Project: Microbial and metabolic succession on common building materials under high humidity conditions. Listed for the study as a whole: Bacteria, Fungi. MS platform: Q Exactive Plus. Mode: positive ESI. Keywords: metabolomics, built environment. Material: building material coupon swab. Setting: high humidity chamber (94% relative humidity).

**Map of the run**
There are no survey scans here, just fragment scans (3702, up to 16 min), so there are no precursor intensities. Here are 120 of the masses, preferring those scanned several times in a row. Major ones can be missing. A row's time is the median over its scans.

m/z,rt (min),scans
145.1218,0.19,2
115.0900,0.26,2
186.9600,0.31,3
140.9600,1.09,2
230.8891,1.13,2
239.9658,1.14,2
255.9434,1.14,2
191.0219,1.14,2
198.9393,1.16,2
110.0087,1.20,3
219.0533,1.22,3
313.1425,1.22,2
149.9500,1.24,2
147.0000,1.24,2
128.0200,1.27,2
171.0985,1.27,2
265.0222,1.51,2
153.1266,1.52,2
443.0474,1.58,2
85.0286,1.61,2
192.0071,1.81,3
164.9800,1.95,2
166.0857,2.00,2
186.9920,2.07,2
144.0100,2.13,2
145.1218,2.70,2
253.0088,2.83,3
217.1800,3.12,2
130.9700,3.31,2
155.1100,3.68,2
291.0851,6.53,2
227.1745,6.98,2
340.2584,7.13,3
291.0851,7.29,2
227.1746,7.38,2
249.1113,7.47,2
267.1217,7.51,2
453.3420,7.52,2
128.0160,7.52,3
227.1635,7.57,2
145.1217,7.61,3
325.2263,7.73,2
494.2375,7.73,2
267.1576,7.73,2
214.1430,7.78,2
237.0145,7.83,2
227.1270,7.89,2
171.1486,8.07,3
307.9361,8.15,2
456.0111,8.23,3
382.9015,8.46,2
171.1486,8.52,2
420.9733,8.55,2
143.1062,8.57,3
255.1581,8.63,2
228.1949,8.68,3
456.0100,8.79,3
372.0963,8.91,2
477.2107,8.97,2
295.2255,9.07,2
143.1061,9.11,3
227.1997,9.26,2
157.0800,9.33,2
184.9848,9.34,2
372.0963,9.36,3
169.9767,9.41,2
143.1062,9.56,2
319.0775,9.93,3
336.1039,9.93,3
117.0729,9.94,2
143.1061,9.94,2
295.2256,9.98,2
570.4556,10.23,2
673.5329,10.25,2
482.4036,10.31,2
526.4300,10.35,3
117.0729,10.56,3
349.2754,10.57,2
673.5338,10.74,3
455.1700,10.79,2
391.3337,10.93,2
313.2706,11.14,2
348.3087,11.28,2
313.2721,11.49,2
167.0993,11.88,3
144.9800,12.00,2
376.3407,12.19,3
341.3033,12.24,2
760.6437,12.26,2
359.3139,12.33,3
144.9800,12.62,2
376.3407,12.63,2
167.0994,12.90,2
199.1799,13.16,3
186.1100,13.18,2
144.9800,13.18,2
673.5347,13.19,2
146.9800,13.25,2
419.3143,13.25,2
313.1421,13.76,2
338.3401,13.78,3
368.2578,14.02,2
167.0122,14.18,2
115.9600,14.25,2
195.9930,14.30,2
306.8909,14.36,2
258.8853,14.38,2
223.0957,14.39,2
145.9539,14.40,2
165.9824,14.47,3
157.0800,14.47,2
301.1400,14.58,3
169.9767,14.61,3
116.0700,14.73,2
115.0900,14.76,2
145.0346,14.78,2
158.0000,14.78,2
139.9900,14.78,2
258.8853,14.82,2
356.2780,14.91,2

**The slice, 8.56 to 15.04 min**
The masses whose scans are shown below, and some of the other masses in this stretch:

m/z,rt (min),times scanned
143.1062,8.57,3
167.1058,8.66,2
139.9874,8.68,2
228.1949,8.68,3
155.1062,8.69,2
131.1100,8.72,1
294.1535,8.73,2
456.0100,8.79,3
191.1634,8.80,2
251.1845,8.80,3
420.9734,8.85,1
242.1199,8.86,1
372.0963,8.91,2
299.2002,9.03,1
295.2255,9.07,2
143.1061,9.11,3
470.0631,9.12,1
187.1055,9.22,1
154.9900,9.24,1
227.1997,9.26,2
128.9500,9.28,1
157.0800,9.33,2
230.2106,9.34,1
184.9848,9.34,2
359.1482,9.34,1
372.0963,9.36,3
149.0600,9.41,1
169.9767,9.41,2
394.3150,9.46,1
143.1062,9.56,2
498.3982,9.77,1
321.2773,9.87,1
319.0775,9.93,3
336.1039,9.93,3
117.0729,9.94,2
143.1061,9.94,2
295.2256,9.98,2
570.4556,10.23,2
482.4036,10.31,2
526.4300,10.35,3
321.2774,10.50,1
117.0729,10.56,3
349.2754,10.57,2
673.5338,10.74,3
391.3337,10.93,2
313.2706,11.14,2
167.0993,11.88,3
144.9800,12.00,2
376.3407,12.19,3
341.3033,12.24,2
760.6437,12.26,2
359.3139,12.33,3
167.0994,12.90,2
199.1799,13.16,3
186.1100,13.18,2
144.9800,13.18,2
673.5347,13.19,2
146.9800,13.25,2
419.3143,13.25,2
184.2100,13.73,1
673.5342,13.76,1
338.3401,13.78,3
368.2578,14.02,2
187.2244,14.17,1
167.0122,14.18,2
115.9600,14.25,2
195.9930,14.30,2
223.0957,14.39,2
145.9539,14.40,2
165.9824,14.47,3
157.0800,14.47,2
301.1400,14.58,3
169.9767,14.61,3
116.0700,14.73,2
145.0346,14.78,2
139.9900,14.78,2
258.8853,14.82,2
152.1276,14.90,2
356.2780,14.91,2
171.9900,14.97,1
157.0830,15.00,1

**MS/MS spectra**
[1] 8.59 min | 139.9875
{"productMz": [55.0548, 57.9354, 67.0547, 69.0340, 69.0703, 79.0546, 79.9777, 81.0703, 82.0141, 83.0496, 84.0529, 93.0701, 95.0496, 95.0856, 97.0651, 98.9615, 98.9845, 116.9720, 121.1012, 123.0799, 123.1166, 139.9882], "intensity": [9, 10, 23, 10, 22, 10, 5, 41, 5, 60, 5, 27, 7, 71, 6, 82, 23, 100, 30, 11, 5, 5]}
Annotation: Not annotated.

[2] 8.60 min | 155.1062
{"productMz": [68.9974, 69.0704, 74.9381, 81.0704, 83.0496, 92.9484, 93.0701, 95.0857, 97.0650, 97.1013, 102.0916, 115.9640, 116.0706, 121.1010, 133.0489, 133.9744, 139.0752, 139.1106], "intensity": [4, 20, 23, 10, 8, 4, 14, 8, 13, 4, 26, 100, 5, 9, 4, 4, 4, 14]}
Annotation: C9H15O2+; most likely C9H14O2 as [M+H]+. No structure assigned. Some main peaks are unassigned, so the spectrum may be mixed.

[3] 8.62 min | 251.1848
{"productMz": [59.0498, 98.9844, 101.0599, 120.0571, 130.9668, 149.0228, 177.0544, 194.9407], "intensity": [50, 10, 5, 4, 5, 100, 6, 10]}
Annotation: Best ion formula, uncertain: C12H27O5+. This spectrum alone may not be enough to confirm it. Some main peaks are unassigned, so the spectrum may be mixed.

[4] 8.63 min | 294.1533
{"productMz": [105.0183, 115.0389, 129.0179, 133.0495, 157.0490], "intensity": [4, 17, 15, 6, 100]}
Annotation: Likely Triethyl citrate, CCOC(=O)CC(O)(CC(=O)OCC)C(=O)OCC (C12H20O7, [M+NH4]+).
Peak assignments:
  105.0183: C3H5O4+
  115.0389: C5H7O3+
  129.0179: C5H5O4+
  133.0495: C5H9O4+
  157.0490: C7H9O4+
Candidates for C12H20O7 [M+NH4]+, with the chance of each:
  Triethyl citrate, CCOC(=O)CC(O)(CC(=O)OCC)C(=O)OCC: 0.87
  not listed: 0.13

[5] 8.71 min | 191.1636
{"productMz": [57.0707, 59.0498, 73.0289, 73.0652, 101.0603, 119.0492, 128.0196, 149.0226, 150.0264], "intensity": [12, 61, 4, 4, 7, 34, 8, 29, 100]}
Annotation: Best ion formula, uncertain: C10H23O3+. Some main peaks are unassigned, so the spectrum may be mixed.

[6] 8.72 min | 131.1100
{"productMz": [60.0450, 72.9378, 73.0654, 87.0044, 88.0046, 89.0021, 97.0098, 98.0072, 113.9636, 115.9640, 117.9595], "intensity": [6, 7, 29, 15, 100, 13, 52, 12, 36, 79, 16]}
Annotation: No annotation.

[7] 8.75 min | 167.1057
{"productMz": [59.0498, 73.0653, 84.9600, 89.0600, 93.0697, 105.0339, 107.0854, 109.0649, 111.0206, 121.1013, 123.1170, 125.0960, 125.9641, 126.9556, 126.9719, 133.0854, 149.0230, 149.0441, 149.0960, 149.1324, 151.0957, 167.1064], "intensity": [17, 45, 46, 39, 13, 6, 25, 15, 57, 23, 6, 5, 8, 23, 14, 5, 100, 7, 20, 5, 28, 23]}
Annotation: C10H15O2+; most likely C10H14O2 as [M+H]+. No structure assigned. Some main peaks are unassigned, so the spectrum may be mixed.

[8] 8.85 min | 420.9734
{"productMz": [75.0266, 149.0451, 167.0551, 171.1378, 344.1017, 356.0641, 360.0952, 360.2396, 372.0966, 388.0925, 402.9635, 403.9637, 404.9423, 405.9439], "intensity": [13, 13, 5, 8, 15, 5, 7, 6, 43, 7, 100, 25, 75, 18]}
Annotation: Reads as inorganic or metal-containing ion.

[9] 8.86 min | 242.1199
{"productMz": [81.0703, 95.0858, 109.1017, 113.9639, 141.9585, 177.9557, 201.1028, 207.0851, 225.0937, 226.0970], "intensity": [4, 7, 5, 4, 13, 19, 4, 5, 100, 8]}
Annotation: Best ion formula, uncertain: C12H20NO2S+.
Peak assignments:
  81.0703: C6H9+
  95.0858: C7H11+
  109.1017: C8H13+
  225.0937: C12H17O2S+
Candidates for C12H19NO2S [M+H]+, with the chance of each:
  CCSc1cc(OC)c(CCN)cc1OC: 0.10
  not listed: 0.90

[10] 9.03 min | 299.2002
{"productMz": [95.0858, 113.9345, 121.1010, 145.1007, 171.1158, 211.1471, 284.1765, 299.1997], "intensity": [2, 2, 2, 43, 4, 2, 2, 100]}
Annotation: Ion formula C20H27O2+; adduct and structure open.
Peak assignments:
  95.0858: C7H11+
  121.1010: C9H13+
  145.1007: C11H13+
  171.1158: C13H15+
  211.1471: C16H19+
  299.1997: C20H27O2+ (precursor)

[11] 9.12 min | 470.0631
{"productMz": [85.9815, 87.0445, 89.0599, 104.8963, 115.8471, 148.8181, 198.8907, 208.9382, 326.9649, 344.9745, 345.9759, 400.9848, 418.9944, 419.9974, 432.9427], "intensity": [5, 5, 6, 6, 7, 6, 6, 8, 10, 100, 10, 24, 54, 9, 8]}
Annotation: Reads as inorganic or metal-containing ion.

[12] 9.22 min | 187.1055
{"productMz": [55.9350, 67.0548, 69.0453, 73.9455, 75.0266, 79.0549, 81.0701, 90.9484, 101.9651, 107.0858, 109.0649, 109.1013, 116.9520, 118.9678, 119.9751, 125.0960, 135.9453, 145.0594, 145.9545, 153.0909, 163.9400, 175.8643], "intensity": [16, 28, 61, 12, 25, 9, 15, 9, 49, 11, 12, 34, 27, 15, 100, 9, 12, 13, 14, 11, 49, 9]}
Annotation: Precursor loses C3H6 to 145.0594. By mass alone: 145.0594 C5H9N2O3+.

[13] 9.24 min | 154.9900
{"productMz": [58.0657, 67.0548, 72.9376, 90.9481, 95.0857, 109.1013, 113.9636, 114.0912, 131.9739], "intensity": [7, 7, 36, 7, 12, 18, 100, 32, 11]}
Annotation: Reads as iron adduct ion (FeC4H7N2O+).

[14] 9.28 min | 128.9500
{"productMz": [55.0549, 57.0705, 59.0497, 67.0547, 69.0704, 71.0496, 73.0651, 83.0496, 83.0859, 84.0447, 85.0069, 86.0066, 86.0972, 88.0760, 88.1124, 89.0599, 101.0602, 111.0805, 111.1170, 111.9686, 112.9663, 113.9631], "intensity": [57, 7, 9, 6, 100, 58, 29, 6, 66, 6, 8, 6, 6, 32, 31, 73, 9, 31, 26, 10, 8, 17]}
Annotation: Not annotated.

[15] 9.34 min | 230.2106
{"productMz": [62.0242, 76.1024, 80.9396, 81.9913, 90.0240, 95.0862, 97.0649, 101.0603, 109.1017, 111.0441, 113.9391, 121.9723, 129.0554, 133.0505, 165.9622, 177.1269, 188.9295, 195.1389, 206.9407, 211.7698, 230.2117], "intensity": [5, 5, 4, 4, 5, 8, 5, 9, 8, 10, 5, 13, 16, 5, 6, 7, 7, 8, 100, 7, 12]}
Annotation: By mass alone: 101.0603 C5H9O2+.

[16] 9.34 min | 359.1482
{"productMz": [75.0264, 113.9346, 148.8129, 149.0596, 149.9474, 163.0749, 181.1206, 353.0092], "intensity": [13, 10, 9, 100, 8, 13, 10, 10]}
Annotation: Ion formula C20H23O6+; adduct and structure open.
Peak assignments:
  149.0596: C9H9O2+
  163.0749: C10H11O2+
Candidates for C20H22O6 [M+H]+, with the chance of each:
  Triethylene glycol dibenzoate, O=C(OCCOCCOCCOC(=O)c1ccccc1)c1ccccc1: 0.20
  not listed: 0.80

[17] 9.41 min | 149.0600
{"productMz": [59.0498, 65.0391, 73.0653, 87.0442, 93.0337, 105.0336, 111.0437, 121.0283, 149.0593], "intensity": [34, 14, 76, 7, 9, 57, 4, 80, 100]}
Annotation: Ion formula C9H9O2+; adduct and structure open.
Peak assignments:
  65.0391: C5H5+
  93.0337: C6H5O+
  105.0336: C7H5O+
  111.0437: C6H7O2+
  121.0283: C7H5O2+
  149.0593: C9H9O2+ (precursor)
Candidates, with the chance of each:
  2-Hydroxyethyl benzoate, O=C(OCCO)c1ccccc1 as [M+H-H2O]+: 0.22
  Vinyl benzoate, C=COC(=O)c1ccccc1 as [M+H]+: 0.05
  Cinnamic acid, O=C(O)C=Cc1ccccc1 as [M+H]+: 0.04
  not listed: 0.69

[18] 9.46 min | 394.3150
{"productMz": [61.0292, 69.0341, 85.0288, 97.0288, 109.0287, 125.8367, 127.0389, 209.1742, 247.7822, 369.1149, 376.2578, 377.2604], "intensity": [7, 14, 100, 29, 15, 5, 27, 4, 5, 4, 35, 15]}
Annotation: C20H44NO6+; most likely C20H40O6 as [M+NH4]+. No structure assigned.
Peak assignments:
  61.0292: C2H5O2+
  69.0341: C4H5O+
  85.0288: C4H5O2+
  97.0288: C5H5O2+
  109.0287: C6H5O2+
  127.0389: C6H7O3+
Candidates for C20H40O6 [M+NH4]+, with the chance of each:
  2-(hydroxymethyl)-6-tetradecoxyoxane-3,4,5-triol, CCCCCCCCCCCCCCOC1OC(CO)C(O)C(O)C1O: 0.44
  6-(hydroxymethyl)-3-tetradecoxyoxane-2,4,5-triol, CCCCCCCCCCCCCCOC1C(O)OC(CO)C(O)C1O: 0.09
  2-[(1R)-1,2-dihydroxyethyl]-5-tetradecoxyoxolane-3,4-diol, CCCCCCCCCCCCCCOC1OC(C(O)CO)C(O)C1O: 0.06
  6-(hydroxymethyl)-4-tetradecoxyoxane-2,3,5-triol, CCCCCCCCCCCCCCOC1C(O)C(O)OC(CO)C1O: 0.06
  2-(hydroxymethyl)-2-tetradecoxyoxane-3,4,5-triol, CCCCCCCCCCCCCCOC1(CO)OCC(O)C(O)C1O: 0.05
  not listed: 0.30

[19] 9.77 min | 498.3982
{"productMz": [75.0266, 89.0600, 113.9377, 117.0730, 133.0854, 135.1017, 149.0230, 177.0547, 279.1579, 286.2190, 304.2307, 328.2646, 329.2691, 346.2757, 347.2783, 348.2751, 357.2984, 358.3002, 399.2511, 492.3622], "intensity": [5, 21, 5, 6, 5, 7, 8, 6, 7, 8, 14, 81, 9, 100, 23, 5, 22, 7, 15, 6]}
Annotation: Ion formula C25H56NO8+; adduct and structure open. This scan alone may not settle the call. Some main peaks are unassigned, so the spectrum may be mixed.

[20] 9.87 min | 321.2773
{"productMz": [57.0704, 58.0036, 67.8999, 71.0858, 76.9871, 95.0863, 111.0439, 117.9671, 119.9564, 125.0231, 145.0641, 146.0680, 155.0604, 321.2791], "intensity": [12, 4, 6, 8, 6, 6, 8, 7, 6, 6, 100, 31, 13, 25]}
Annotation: Best ion formula, uncertain: C21H37O2+. This ion alone may not settle the call.

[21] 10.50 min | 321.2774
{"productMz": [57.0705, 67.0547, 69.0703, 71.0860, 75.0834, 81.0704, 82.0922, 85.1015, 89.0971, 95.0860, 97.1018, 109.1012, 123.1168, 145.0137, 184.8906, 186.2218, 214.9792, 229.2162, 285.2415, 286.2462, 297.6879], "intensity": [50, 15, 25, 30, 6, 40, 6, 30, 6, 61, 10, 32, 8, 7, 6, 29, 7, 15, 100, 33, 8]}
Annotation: Best ion formula, uncertain: C21H37O2+.
Peak assignments:
  57.0705: C4H9+
  67.0547: C5H7+
  69.0703: C5H9+
  71.0860: C5H11+
  81.0704: C6H9+
  85.1015: C6H13+
  95.0860: C7H11+
  97.1018: C7H13+
  109.1012: C8H13+
  123.1168: C9H15+
  229.2162: C14H29O2+
Candidates for C21H40O4 [M+H-2H2O]+, with the chance of each:
  FAHFA 18:0/3:0, CCCCCCCCCCCCCCCCCC(=O)OC(C)C(=O)O: 0.18
  not listed: 0.82

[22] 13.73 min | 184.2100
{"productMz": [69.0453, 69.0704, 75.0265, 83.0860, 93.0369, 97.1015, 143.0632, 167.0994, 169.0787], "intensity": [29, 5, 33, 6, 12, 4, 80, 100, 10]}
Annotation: No annotation.

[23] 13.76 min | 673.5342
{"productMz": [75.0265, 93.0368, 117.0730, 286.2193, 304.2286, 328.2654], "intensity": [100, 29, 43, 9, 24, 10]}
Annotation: Ranked ion formulas (unconfirmed): C38H77N2O3S2+, score 0.10.

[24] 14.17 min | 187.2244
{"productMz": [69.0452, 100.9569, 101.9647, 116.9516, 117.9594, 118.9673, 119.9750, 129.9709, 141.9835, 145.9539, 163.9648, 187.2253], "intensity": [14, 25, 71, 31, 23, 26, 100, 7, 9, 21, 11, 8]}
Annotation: Best ion formula, uncertain: C12H28N+. The selected precursor is its M+1 isotope peak.

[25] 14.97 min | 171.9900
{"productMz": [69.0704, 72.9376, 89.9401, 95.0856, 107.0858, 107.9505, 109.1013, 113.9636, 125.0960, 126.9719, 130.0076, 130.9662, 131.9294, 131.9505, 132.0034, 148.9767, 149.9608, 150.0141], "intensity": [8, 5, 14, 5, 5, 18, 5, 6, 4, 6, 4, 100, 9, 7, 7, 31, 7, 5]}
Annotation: Reads as inorganic or metal-containing ion.

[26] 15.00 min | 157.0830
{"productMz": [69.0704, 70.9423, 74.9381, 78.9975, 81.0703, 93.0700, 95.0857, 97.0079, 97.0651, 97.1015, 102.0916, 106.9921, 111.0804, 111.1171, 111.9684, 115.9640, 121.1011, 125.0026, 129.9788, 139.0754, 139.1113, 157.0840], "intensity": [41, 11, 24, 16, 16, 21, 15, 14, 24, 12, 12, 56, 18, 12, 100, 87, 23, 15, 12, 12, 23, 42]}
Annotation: Best ion formula, uncertain: C6H14NaO3+. This scan alone may not settle the call. Some main peaks are unassigned, so the spectrum may be mixed.

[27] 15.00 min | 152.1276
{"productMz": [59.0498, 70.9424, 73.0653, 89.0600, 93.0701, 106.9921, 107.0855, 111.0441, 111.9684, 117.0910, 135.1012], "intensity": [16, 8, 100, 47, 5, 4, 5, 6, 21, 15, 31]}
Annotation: Tentatively 2-(2-Ethoxyethoxy)ethanol, CCOCCOCCO or a related isomer (C6H14O3, [M+NH4]+).
Peak assignments:
  59.0498: C3H7O+
  73.0653: C4H9O+
  89.0600: C4H9O2+
  117.0910: C6H13O2+
  135.1012: C6H15O3+
Candidates for C6H14O3 [M+NH4]+, with the chance of each:
  2-(2-Ethoxyethoxy)ethanol, CCOCCOCCO: 0.39
  not listed: 0.61

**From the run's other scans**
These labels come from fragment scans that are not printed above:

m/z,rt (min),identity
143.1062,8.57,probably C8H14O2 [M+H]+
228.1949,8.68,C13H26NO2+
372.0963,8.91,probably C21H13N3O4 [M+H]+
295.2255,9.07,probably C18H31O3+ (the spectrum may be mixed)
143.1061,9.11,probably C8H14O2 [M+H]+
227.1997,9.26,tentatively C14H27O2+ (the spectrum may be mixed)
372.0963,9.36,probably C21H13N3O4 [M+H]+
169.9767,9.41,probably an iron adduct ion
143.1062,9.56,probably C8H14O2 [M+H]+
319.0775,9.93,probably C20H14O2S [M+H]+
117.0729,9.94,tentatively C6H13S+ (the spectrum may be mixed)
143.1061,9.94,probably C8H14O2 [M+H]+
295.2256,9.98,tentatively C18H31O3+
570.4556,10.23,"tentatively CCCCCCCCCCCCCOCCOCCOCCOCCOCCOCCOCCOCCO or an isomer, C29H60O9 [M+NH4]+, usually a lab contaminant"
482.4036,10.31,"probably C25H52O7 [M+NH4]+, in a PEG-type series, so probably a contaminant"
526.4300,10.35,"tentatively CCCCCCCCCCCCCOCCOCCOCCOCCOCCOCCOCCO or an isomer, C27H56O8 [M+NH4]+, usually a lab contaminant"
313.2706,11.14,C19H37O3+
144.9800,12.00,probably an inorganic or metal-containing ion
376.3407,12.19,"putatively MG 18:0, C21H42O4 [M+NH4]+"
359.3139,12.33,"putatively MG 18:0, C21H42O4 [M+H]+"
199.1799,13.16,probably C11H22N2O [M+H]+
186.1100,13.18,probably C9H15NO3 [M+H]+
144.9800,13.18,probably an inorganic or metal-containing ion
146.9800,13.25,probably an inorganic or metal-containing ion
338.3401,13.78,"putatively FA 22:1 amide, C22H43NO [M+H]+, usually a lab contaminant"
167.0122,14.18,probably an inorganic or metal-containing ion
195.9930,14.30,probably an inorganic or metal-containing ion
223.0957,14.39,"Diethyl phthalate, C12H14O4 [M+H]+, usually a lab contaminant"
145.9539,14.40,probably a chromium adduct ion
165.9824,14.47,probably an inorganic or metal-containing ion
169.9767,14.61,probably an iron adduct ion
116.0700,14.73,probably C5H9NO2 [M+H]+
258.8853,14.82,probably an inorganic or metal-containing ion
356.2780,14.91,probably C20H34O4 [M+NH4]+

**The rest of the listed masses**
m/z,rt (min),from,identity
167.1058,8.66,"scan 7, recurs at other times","probably C10H14O2 [M+H]+ (the spectrum may be mixed) (perhaps background, or a peak's tail)"
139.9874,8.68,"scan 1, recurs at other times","unknown (perhaps background, or a peak's tail)"
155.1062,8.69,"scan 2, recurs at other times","probably C9H14O2 [M+H]+ (the spectrum may be mixed) (perhaps background, or a peak's tail)"
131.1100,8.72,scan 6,unknown
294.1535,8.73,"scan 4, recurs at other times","likely Triethyl citrate, C12H20O7 [M+NH4]+, usually a lab contaminant (perhaps background, or a peak's tail)"
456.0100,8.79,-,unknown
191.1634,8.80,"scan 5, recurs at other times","tentatively C10H23O3+ (the spectrum may be mixed) (perhaps background, or a peak's tail)"
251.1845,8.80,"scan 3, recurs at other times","tentatively C12H27O5+ (the spectrum may be mixed) (perhaps background, or a peak's tail)"
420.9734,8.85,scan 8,probably an inorganic or metal-containing ion
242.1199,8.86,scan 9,tentatively C12H20NO2S+
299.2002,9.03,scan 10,C20H27O2+
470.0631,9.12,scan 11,probably an inorganic or metal-containing ion
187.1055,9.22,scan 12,unknown
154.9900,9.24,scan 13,probably an iron adduct ion
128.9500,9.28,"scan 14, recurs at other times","unknown (perhaps background, or a peak's tail)"
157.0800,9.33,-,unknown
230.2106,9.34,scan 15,unknown
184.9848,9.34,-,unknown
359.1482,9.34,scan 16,C20H23O6+
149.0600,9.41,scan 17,C9H9O2+
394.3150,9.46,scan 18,probably C20H40O6 [M+NH4]+
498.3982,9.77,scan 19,probably C25H56NO8+ (the spectrum may be mixed)
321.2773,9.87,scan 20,tentatively C21H37O2+
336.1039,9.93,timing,probably [M+NH4]+ of the molecule that gives 319.0775 (C20H14O2S)
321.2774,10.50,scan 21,tentatively C21H37O2+
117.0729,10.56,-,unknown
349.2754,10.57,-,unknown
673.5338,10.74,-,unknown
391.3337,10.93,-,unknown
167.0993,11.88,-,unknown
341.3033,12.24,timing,probably [M+H-H2O]+ of the molecule that gives 376.3407 (putatively MG 18:0)
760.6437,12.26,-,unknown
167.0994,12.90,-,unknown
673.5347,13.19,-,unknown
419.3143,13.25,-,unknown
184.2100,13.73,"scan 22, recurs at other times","unknown (perhaps background, or a peak's tail)"
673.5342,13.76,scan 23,unknown
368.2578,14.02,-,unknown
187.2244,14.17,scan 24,perhaps an isotope peak of C12H28N+
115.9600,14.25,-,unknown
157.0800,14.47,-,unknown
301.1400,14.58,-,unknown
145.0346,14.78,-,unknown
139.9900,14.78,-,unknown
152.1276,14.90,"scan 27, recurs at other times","tentatively 2-(2-Ethoxyethoxy)ethanol or an isomer, C6H14O3 [M+NH4]+, usually a lab contaminant (perhaps background, or a peak's tail)"
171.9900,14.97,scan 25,probably an inorganic or metal-containing ion
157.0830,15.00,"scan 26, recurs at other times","tentatively C6H14NaO3+ (the spectrum may be mixed) (perhaps background, or a peak's tail)"

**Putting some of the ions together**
- At 9.93 min, 2 masses probably come from one molecule, C20H14O2S: 319.0775 [M+H]+ and 336.1039 [M+NH4]+.
- At 12.19 min, 2 masses probably come from one molecule, putatively MG 18:0 (C21H42O4): 376.3407 [M+NH4]+ and 341.3033 [M+H-H2O]+.